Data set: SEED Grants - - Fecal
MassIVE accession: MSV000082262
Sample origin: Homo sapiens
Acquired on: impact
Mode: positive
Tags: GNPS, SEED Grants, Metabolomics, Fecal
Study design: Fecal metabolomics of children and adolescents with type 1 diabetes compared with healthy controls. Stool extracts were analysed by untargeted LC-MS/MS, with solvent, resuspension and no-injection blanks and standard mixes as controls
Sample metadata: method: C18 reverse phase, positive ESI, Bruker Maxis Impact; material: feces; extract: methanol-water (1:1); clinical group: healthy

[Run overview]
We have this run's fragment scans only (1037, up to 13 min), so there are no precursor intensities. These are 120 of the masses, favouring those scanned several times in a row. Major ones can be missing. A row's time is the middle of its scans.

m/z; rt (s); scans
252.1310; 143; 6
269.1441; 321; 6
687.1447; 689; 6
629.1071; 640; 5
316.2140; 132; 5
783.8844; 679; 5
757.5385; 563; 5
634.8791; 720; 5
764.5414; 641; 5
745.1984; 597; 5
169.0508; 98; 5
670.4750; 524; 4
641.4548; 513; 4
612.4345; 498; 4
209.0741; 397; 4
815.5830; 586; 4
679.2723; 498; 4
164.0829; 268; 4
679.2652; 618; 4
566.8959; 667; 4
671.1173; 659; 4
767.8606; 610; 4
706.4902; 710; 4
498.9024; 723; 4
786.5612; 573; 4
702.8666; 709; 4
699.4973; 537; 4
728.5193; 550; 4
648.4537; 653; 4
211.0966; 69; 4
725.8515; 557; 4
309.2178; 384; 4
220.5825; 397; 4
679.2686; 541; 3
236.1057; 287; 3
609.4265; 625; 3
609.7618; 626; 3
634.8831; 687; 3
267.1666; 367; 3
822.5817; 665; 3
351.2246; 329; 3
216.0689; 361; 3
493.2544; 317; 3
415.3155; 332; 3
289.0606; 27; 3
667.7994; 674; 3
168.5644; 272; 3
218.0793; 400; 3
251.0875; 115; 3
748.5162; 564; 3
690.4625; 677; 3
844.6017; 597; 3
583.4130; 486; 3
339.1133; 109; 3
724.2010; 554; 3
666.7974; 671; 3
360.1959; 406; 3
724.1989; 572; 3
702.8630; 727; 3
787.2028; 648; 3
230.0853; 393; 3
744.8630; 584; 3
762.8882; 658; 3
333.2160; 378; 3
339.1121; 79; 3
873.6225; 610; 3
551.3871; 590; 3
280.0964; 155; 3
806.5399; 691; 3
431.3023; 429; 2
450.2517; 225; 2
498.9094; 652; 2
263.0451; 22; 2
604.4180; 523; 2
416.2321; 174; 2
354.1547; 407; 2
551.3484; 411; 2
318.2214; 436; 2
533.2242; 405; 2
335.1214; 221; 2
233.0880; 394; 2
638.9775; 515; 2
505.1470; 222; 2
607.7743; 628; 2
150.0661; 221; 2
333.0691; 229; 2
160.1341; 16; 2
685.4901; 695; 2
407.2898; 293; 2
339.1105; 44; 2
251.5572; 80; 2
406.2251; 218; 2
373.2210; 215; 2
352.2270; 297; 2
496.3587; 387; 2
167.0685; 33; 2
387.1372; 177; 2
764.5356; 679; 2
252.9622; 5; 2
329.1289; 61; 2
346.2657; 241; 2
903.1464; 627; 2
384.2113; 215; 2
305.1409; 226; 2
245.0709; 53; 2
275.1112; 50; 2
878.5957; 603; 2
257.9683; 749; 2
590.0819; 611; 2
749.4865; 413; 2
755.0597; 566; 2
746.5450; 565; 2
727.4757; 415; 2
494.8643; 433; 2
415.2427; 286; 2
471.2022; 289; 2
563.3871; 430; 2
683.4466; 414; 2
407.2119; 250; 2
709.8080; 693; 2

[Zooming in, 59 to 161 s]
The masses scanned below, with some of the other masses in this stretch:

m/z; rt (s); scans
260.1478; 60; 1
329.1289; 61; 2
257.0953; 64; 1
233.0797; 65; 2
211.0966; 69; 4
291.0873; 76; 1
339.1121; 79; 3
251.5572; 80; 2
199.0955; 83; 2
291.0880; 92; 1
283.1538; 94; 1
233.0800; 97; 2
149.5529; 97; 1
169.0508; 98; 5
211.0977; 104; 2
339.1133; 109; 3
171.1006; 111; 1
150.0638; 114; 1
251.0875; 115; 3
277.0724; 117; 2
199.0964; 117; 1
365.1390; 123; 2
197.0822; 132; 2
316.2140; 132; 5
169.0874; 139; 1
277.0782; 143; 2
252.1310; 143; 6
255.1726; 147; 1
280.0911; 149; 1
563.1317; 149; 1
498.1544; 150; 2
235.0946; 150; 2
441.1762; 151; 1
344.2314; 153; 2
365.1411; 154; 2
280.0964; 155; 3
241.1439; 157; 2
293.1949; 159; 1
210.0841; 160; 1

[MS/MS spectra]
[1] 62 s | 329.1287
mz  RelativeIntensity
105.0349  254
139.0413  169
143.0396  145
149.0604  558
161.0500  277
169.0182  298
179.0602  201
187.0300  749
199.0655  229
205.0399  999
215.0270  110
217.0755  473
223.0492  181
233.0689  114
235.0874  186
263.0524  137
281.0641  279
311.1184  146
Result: Reads as metal adduct ion.

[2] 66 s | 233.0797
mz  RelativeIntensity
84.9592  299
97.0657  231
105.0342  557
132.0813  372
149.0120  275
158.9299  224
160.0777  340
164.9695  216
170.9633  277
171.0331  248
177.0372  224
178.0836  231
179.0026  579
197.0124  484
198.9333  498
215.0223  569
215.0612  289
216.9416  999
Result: Composition C11H14NaO4+; not identified further. Another ion of the same compound would help confirm this. Much of the strong signal is not assigned to this ion.

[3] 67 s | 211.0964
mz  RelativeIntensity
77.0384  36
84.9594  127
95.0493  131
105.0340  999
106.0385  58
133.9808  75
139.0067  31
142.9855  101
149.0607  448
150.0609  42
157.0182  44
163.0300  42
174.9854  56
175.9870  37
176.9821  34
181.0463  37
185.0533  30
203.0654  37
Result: [M+H]+ of C11H14O4; best candidate, uncertain: 2-(2-Hydroxyethoxy)ethyl benzoate, O=C(OCCOCCO)c1ccccc1. A better scan would help confirm this.
Peak assignments:
95.0493 C6H7O+
105.0340 C7H5O+
149.0607 C9H9O2+
Candidates for C11H14O4 [M+H]+, with the chance of each:
2-(2-Hydroxyethoxy)ethyl benzoate, O=C(OCCOCCO)c1ccccc1 0.68
something else 0.32

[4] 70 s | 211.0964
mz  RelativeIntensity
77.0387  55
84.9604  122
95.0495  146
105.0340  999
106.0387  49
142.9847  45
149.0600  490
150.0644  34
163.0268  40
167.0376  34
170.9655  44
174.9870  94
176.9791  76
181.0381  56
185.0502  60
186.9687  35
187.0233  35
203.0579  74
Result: Likely formula C11H14O4 ([M+H]+, ion C11H15O4+). A better scan would help confirm this.
Peak assignments:
77.0387 C6H5+
95.0495 C6H7O+
105.0340 C7H5O+
149.0600 C9H9O2+
Candidates for C11H14O4 [M+H]+, with the chance of each:
2-(2-Hydroxyethoxy)ethyl benzoate, O=C(OCCOCCO)c1ccccc1 0.27
2-(1-hydroxyethoxy)ethyl benzoate, CC(O)OCCOC(=O)c1ccccc1 0.04
2-(methoxymethoxy)ethyl benzoate, COCOCCOC(=O)c1ccccc1 0.03
something else 0.66

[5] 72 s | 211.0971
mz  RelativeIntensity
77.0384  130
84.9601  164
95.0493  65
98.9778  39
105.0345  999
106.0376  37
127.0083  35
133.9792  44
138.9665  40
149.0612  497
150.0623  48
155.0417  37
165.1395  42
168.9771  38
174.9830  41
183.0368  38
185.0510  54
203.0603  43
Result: Likely formula C11H14O4 ([M+H]+, ion C11H15O4+). A better scan would help confirm this.
Peak assignments:
77.0384 C6H5+
95.0493 C6H7O+
105.0345 C7H5O+
149.0612 C9H9O2+
Candidates for C11H14O4 [M+H]+, with the chance of each:
2-(2-Hydroxyethoxy)ethyl benzoate, O=C(OCCOCCO)c1ccccc1 0.27
2-(1-hydroxyethoxy)ethyl benzoate, CC(O)OCCOC(=O)c1ccccc1 0.04
2-(methoxymethoxy)ethyl benzoate, COCOCCOC(=O)c1ccccc1 0.03
something else 0.66

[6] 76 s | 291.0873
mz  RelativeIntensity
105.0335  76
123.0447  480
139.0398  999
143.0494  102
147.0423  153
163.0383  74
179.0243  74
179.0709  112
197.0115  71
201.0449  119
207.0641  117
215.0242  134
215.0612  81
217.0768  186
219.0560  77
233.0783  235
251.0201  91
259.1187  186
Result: Likely formula C15H14O6 ([M+H]+, ion C15H15O6+).
Peak assignments:
105.0335 C7H5O+
123.0447 C7H7O2+
139.0398 C7H7O3+
143.0494 C10H7O+
163.0383 C9H7O3+
179.0709 C10H11O3+
207.0641 C11H11O4+
Candidates for C15H14O6 [M+H]+, with the chance of each:
epicatechin, Oc1cc(O)c2c(c1)OC(c1ccc(O)c(O)c1)C(O)C2 0.26
2-(2,3-dihydroxyphenyl)-3,4-dihydro-2H-chromene-3,5,7-triol, Oc1cc(O)c2c(c1)OC(c1cccc(O)c1O)C(O)C2 0.04
something else 0.70

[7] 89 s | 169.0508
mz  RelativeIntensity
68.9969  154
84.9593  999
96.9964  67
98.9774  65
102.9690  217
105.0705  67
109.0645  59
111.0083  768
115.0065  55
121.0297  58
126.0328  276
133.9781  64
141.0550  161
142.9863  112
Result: Composition C8H9O4+; not identified further.
Peak assignments:
68.9969 C3HO2+
111.0083 C5H3O3+
121.0297 C7H5O2+
141.0550 C7H9O3+

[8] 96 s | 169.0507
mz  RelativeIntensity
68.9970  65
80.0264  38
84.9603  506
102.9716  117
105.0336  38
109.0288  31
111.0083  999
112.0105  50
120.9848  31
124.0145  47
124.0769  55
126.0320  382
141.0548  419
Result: [M+H]+ of C8H8O4; best candidate, uncertain: 2,6-Dimethoxyquinone, COC1=CC(=O)C=C(OC)C1=O.
Peak assignments:
68.9970 C3HO2+
111.0083 C5H3O3+
141.0548 C7H9O3+
Candidates for C8H8O4 [M+H]+, with the chance of each:
2,6-Dimethoxyquinone, COC1=CC(=O)C=C(OC)C1=O 0.59
2,5-Dimethoxy-1,4-benzoquinone, COC1=CC(=O)C(OC)=CC1=O 0.14
4,5-dimethoxycyclohexa-3,5-diene-1,2-dione, COC1=CC(=O)C(=O)C=C1OC 0.05
3,5-dimethoxycyclohexa-3,5-diene-1,2-dione, COC1=CC(=O)C(=O)C(OC)=C1 0.04
something else 0.18

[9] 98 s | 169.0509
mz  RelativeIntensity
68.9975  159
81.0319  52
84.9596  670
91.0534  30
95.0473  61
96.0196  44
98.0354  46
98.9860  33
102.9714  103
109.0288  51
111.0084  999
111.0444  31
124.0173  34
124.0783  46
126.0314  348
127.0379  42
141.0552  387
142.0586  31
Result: [M+H]+ of C8H8O4; best candidate, uncertain: 2,6-Dimethoxyquinone, COC1=CC(=O)C=C(OC)C1=O.
Peak assignments:
68.9975 C3HO2+
81.0319 C5H5O+
109.0288 C6H5O2+
111.0084 C5H3O3+
127.0379 C6H7O3+
141.0552 C7H9O3+
Candidates for C8H8O4 [M+H]+, with the chance of each:
2,6-Dimethoxyquinone, COC1=CC(=O)C=C(OC)C1=O 0.59
2,5-Dimethoxy-1,4-benzoquinone, COC1=CC(=O)C(OC)=CC1=O 0.14
4,5-dimethoxycyclohexa-3,5-diene-1,2-dione, COC1=CC(=O)C(=O)C=C1OC 0.05
3,5-dimethoxycyclohexa-3,5-diene-1,2-dione, COC1=CC(=O)C(=O)C(OC)=C1 0.04
something else 0.18

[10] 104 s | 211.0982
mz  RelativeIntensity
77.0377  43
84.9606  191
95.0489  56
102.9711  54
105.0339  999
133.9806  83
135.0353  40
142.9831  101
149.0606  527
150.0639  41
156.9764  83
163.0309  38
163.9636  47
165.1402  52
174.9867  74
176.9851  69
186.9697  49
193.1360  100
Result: [M+H]+ of C11H14O4; best candidate, uncertain: 2-(2-Hydroxyethoxy)ethyl benzoate, O=C(OCCOCCO)c1ccccc1. A better scan would help confirm this.
Peak assignments:
77.0377 C6H5+
95.0489 C6H7O+
105.0339 C7H5O+
149.0606 C9H9O2+
Candidates for C11H14O4 [M+H]+, with the chance of each:
2-(2-Hydroxyethoxy)ethyl benzoate, O=C(OCCOCCO)c1ccccc1 0.65
something else 0.35

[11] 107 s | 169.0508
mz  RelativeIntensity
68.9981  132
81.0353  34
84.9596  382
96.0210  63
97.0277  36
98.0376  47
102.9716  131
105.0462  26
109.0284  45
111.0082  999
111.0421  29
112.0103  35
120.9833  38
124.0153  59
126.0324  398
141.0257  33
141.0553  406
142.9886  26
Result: [M+H]+ of C8H8O4; best candidate, uncertain: 2,6-Dimethoxyquinone, COC1=CC(=O)C=C(OC)C1=O.
Peak assignments:
68.9981 C3HO2+
109.0284 C6H5O2+
111.0082 C5H3O3+
141.0553 C7H9O3+
Candidates for C8H8O4 [M+H]+, with the chance of each:
2,6-Dimethoxyquinone, COC1=CC(=O)C=C(OC)C1=O 0.59
2,5-Dimethoxy-1,4-benzoquinone, COC1=CC(=O)C(OC)=CC1=O 0.14
4,5-dimethoxycyclohexa-3,5-diene-1,2-dione, COC1=CC(=O)C(=O)C=C1OC 0.05
3,5-dimethoxycyclohexa-3,5-diene-1,2-dione, COC1=CC(=O)C(=O)C(OC)=C1 0.04
something else 0.18

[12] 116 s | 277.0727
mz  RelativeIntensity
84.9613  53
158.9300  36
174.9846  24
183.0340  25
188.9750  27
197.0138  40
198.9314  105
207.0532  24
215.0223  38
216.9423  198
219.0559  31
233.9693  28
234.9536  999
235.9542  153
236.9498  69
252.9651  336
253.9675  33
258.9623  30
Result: Reads as inorganic or metal-containing ion.

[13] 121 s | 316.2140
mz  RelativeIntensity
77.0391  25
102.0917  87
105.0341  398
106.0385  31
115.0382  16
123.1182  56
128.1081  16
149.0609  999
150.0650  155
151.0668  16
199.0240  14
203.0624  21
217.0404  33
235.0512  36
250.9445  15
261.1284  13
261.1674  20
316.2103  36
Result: Tentative composition C16H30NO5+. A better scan would help confirm this.
Peak assignments:
102.0917 C5H12NO+
105.0341 C7H5O+
123.1182 C9H15+
149.0609 C9H9O2+
316.2103 C16H30NO5+ (precursor)

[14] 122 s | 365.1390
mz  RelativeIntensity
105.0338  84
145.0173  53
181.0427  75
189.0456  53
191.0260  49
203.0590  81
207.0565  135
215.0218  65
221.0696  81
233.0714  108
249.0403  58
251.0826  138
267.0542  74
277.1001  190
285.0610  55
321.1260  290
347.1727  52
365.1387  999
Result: Composition C20H22NaO5+; not identified further. Another ion of the same compound would help confirm this.

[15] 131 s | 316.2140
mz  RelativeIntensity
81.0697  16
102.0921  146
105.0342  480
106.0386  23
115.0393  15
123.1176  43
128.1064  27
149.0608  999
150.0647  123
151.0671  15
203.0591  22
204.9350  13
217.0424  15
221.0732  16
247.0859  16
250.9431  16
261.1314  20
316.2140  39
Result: Likely formula C16H29NO5 ([M+H]+, ion C16H30NO5+). A better scan would help confirm this.
Peak assignments:
102.0921 C5H12NO+
105.0342 C7H5O+
123.1176 C9H15+
149.0608 C9H9O2+
316.2140 C16H30NO5+ (precursor)
Candidates for C16H29NO5 [M+H]+, with the chance of each:
COC(=O)CCC(=O)OCCN1C(C)(C)CC(O)CC1(C)C 0.09
CC1(C)CC(OC(=O)CCCC(=O)O)CC(C)(C)N1CCO (in silico) 0.03
something else 0.88

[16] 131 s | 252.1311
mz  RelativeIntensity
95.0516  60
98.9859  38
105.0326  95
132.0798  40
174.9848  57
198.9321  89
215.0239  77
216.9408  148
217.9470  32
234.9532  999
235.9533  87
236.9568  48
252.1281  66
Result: Reads as inorganic or metal-containing ion.

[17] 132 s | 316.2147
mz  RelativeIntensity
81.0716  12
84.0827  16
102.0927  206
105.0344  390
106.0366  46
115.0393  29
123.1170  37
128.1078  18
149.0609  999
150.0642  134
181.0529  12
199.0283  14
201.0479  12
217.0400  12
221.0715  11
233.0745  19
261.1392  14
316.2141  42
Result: Likely formula C16H29NO5 ([M+H]+, ion C16H30NO5+). A better scan would help confirm this.
Peak assignments:
102.0927 C5H12NO+
105.0344 C7H5O+
149.0609 C9H9O2+
316.2141 C16H30NO5+ (precursor)
Candidates for C16H29NO5 [M+H]+, with the chance of each:
COC(=O)CCC(=O)OCCN1C(C)(C)CC(O)CC1(C)C 0.09
CC1(C)CC(OC(=O)CCCC(=O)O)CC(C)(C)N1CCO (in silico) 0.03
something else 0.88

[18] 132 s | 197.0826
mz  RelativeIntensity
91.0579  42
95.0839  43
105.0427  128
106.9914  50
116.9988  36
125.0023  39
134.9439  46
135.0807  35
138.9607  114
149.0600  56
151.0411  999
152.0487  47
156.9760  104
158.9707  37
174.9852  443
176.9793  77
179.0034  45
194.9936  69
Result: Tentative composition C10H13O4+.
Peak assignments:
95.0839 C7H11+
149.0600 C9H9O2+
151.0411 C8H7O3+
Candidates for C10H12O4 [M+H]+, with the chance of each:
Ethyl vanillate, CCOC(=O)c1ccc(O)c(OC)c1 0.29
something else 0.71

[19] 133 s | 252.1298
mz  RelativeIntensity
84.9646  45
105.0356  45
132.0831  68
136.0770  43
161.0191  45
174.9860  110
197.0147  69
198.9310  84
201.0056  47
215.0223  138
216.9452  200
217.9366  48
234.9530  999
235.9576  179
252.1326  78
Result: Reads as inorganic or metal-containing ion.

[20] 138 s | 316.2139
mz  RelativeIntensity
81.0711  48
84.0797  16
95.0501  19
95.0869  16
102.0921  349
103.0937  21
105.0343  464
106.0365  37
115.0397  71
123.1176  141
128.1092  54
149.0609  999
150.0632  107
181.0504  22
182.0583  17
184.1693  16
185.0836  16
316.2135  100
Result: Likely formula C16H29NO5 ([M+H]+, ion C16H30NO5+). A better scan would help confirm this.
Peak assignments:
81.0711 C6H9+
102.0921 C5H12NO+
105.0343 C7H5O+
115.0397 C5H7O3+
123.1176 C9H15+
149.0609 C9H9O2+
316.2135 C16H30NO5+ (precursor)
Candidates for C16H29NO5 [M+H]+, with the chance of each:
COC(=O)CCC(=O)OCCN1C(C)(C)CC(O)CC1(C)C 0.09
CC1(C)CC(OC(=O)CCCC(=O)O)CC(C)(C)N1CCO (in silico) 0.03
something else 0.88

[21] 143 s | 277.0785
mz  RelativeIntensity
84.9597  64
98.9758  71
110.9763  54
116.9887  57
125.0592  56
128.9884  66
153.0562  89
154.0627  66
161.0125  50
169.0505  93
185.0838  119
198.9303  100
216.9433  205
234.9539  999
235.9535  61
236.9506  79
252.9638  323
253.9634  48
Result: Tentative composition C12H13N4O2S+. A better scan would help confirm this. Much of the strong signal is not assigned to this ion.

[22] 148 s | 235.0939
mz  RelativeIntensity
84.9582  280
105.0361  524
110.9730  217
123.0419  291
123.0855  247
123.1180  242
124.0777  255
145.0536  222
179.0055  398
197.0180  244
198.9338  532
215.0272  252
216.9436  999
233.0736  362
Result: By mass alone: 124.0777 C7H10NO+, 123.1180 C9H15+.

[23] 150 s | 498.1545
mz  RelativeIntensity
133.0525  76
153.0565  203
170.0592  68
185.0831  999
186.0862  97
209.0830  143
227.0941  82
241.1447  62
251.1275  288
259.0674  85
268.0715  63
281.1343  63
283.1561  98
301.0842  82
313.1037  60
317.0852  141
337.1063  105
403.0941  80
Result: Ranked ion formulas (unconfirmed): C29H24NO7+, score 0.18.

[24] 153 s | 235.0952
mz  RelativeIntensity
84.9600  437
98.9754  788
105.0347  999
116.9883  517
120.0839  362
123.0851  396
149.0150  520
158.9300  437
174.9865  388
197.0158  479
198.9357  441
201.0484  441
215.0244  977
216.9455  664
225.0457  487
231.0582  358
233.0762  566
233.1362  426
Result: Tentative composition C11H16NaO4+. Another ion of the same compound would help confirm this.

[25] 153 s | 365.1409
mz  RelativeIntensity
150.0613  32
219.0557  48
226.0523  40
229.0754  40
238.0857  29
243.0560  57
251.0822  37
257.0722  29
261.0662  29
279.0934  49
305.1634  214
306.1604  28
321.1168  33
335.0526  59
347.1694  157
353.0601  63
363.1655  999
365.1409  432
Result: Tentative composition C20H22NaO5+. Another ion of the same compound would help confirm this. Much of the strong signal is not assigned to this ion.

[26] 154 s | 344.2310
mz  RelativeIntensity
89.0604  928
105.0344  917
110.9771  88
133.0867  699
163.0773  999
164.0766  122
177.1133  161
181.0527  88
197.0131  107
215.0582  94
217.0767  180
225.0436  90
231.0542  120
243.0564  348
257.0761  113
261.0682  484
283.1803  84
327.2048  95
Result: Likely heptaethylene glycol, OCCOCCOCCOCCOCCOCCOCCO (C14H30O8, [M+NH4]+).
Peak assignments:
89.0604 C4H9O2+
105.0344 C7H5O+
133.0867 C6H13O3+
163.0773 C10H11O2+
177.1133 C8H17O4+
327.2048 C14H31O8+
Candidates for C14H30O8 [M+NH4]+, with the chance of each:
heptaethylene glycol, OCCOCCOCCOCCOCCOCCOCCO 0.73
something else 0.27

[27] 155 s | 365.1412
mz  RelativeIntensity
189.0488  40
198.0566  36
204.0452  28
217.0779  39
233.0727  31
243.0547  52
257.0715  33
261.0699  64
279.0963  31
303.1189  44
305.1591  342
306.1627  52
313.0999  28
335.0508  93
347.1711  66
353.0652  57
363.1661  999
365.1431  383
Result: Tentative composition C20H22NaO5+. Another ion of the same compound would help confirm this. Much of the strong signal is not assigned to this ion.

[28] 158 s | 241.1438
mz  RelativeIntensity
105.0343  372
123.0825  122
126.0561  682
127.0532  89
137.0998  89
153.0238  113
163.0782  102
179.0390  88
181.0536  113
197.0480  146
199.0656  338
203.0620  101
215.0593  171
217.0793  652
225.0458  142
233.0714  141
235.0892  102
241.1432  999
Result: By mass alone: 123.0825 C8H11O+.

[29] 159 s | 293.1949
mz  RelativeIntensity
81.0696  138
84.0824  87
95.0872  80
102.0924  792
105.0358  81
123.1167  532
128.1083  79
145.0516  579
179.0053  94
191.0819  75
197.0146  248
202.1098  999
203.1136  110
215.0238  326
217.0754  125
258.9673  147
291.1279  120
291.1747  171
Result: By mass alone: 95.0872 C7H11+, 84.0824 C5H10N+.

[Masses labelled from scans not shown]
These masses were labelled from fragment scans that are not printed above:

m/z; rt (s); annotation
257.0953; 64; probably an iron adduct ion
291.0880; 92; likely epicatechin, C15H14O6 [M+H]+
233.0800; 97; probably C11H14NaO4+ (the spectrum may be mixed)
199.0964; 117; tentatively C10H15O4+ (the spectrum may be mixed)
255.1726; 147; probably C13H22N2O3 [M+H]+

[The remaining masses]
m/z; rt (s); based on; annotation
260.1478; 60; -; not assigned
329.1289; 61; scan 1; probably a metal adduct ion
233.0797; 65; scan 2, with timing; probably [M+Na]+ of the molecule that gives 211.0966 (tentatively 2-(2-Hydroxyethoxy)ethyl benzoate), usually a lab contaminant
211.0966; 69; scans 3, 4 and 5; tentatively 2-(2-Hydroxyethoxy)ethyl benzoate, C11H14O4 [M+H]+, usually a lab contaminant
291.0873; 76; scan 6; probably C15H14O6 [M+H]+
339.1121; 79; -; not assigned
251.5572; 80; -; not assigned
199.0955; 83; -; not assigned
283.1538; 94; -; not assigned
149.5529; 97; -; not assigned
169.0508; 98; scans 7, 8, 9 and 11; tentatively 2,6-Dimethoxyquinone, C8H8O4 [M+H]+
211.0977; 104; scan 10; tentatively 2-(2-Hydroxyethoxy)ethyl benzoate, C11H14O4 [M+H]+, usually a lab contaminant
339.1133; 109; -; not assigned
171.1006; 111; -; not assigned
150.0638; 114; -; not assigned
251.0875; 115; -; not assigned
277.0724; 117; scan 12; probably an inorganic or metal-containing ion
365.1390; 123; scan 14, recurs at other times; probably C20H22NaO5+ (perhaps background, or a peak's tail)
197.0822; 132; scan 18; tentatively C10H13O4+
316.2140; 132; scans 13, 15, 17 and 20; probably C16H29NO5 [M+H]+
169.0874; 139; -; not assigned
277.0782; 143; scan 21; tentatively C12H13N4O2S+ (the spectrum may be mixed)
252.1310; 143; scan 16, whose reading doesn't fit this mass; not assigned
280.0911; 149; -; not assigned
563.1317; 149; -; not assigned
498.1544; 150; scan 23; not assigned
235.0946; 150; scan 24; tentatively C11H16NaO4+
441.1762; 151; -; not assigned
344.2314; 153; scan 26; likely heptaethylene glycol, C14H30O8 [M+NH4]+, usually a lab contaminant
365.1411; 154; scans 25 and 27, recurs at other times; tentatively C20H22NaO5+ (the spectrum may be mixed) (perhaps background, or a peak's tail)
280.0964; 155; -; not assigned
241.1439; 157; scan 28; not assigned
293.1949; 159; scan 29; not assigned
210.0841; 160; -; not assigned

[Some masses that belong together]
- At 69 s, 2 masses probably come from one molecule, tentatively 2-(2-Hydroxyethoxy)ethyl benzoate (C11H14O4), usually a lab contaminant: 211.0966 [M+H]+ and 233.0797 [M+Na]+.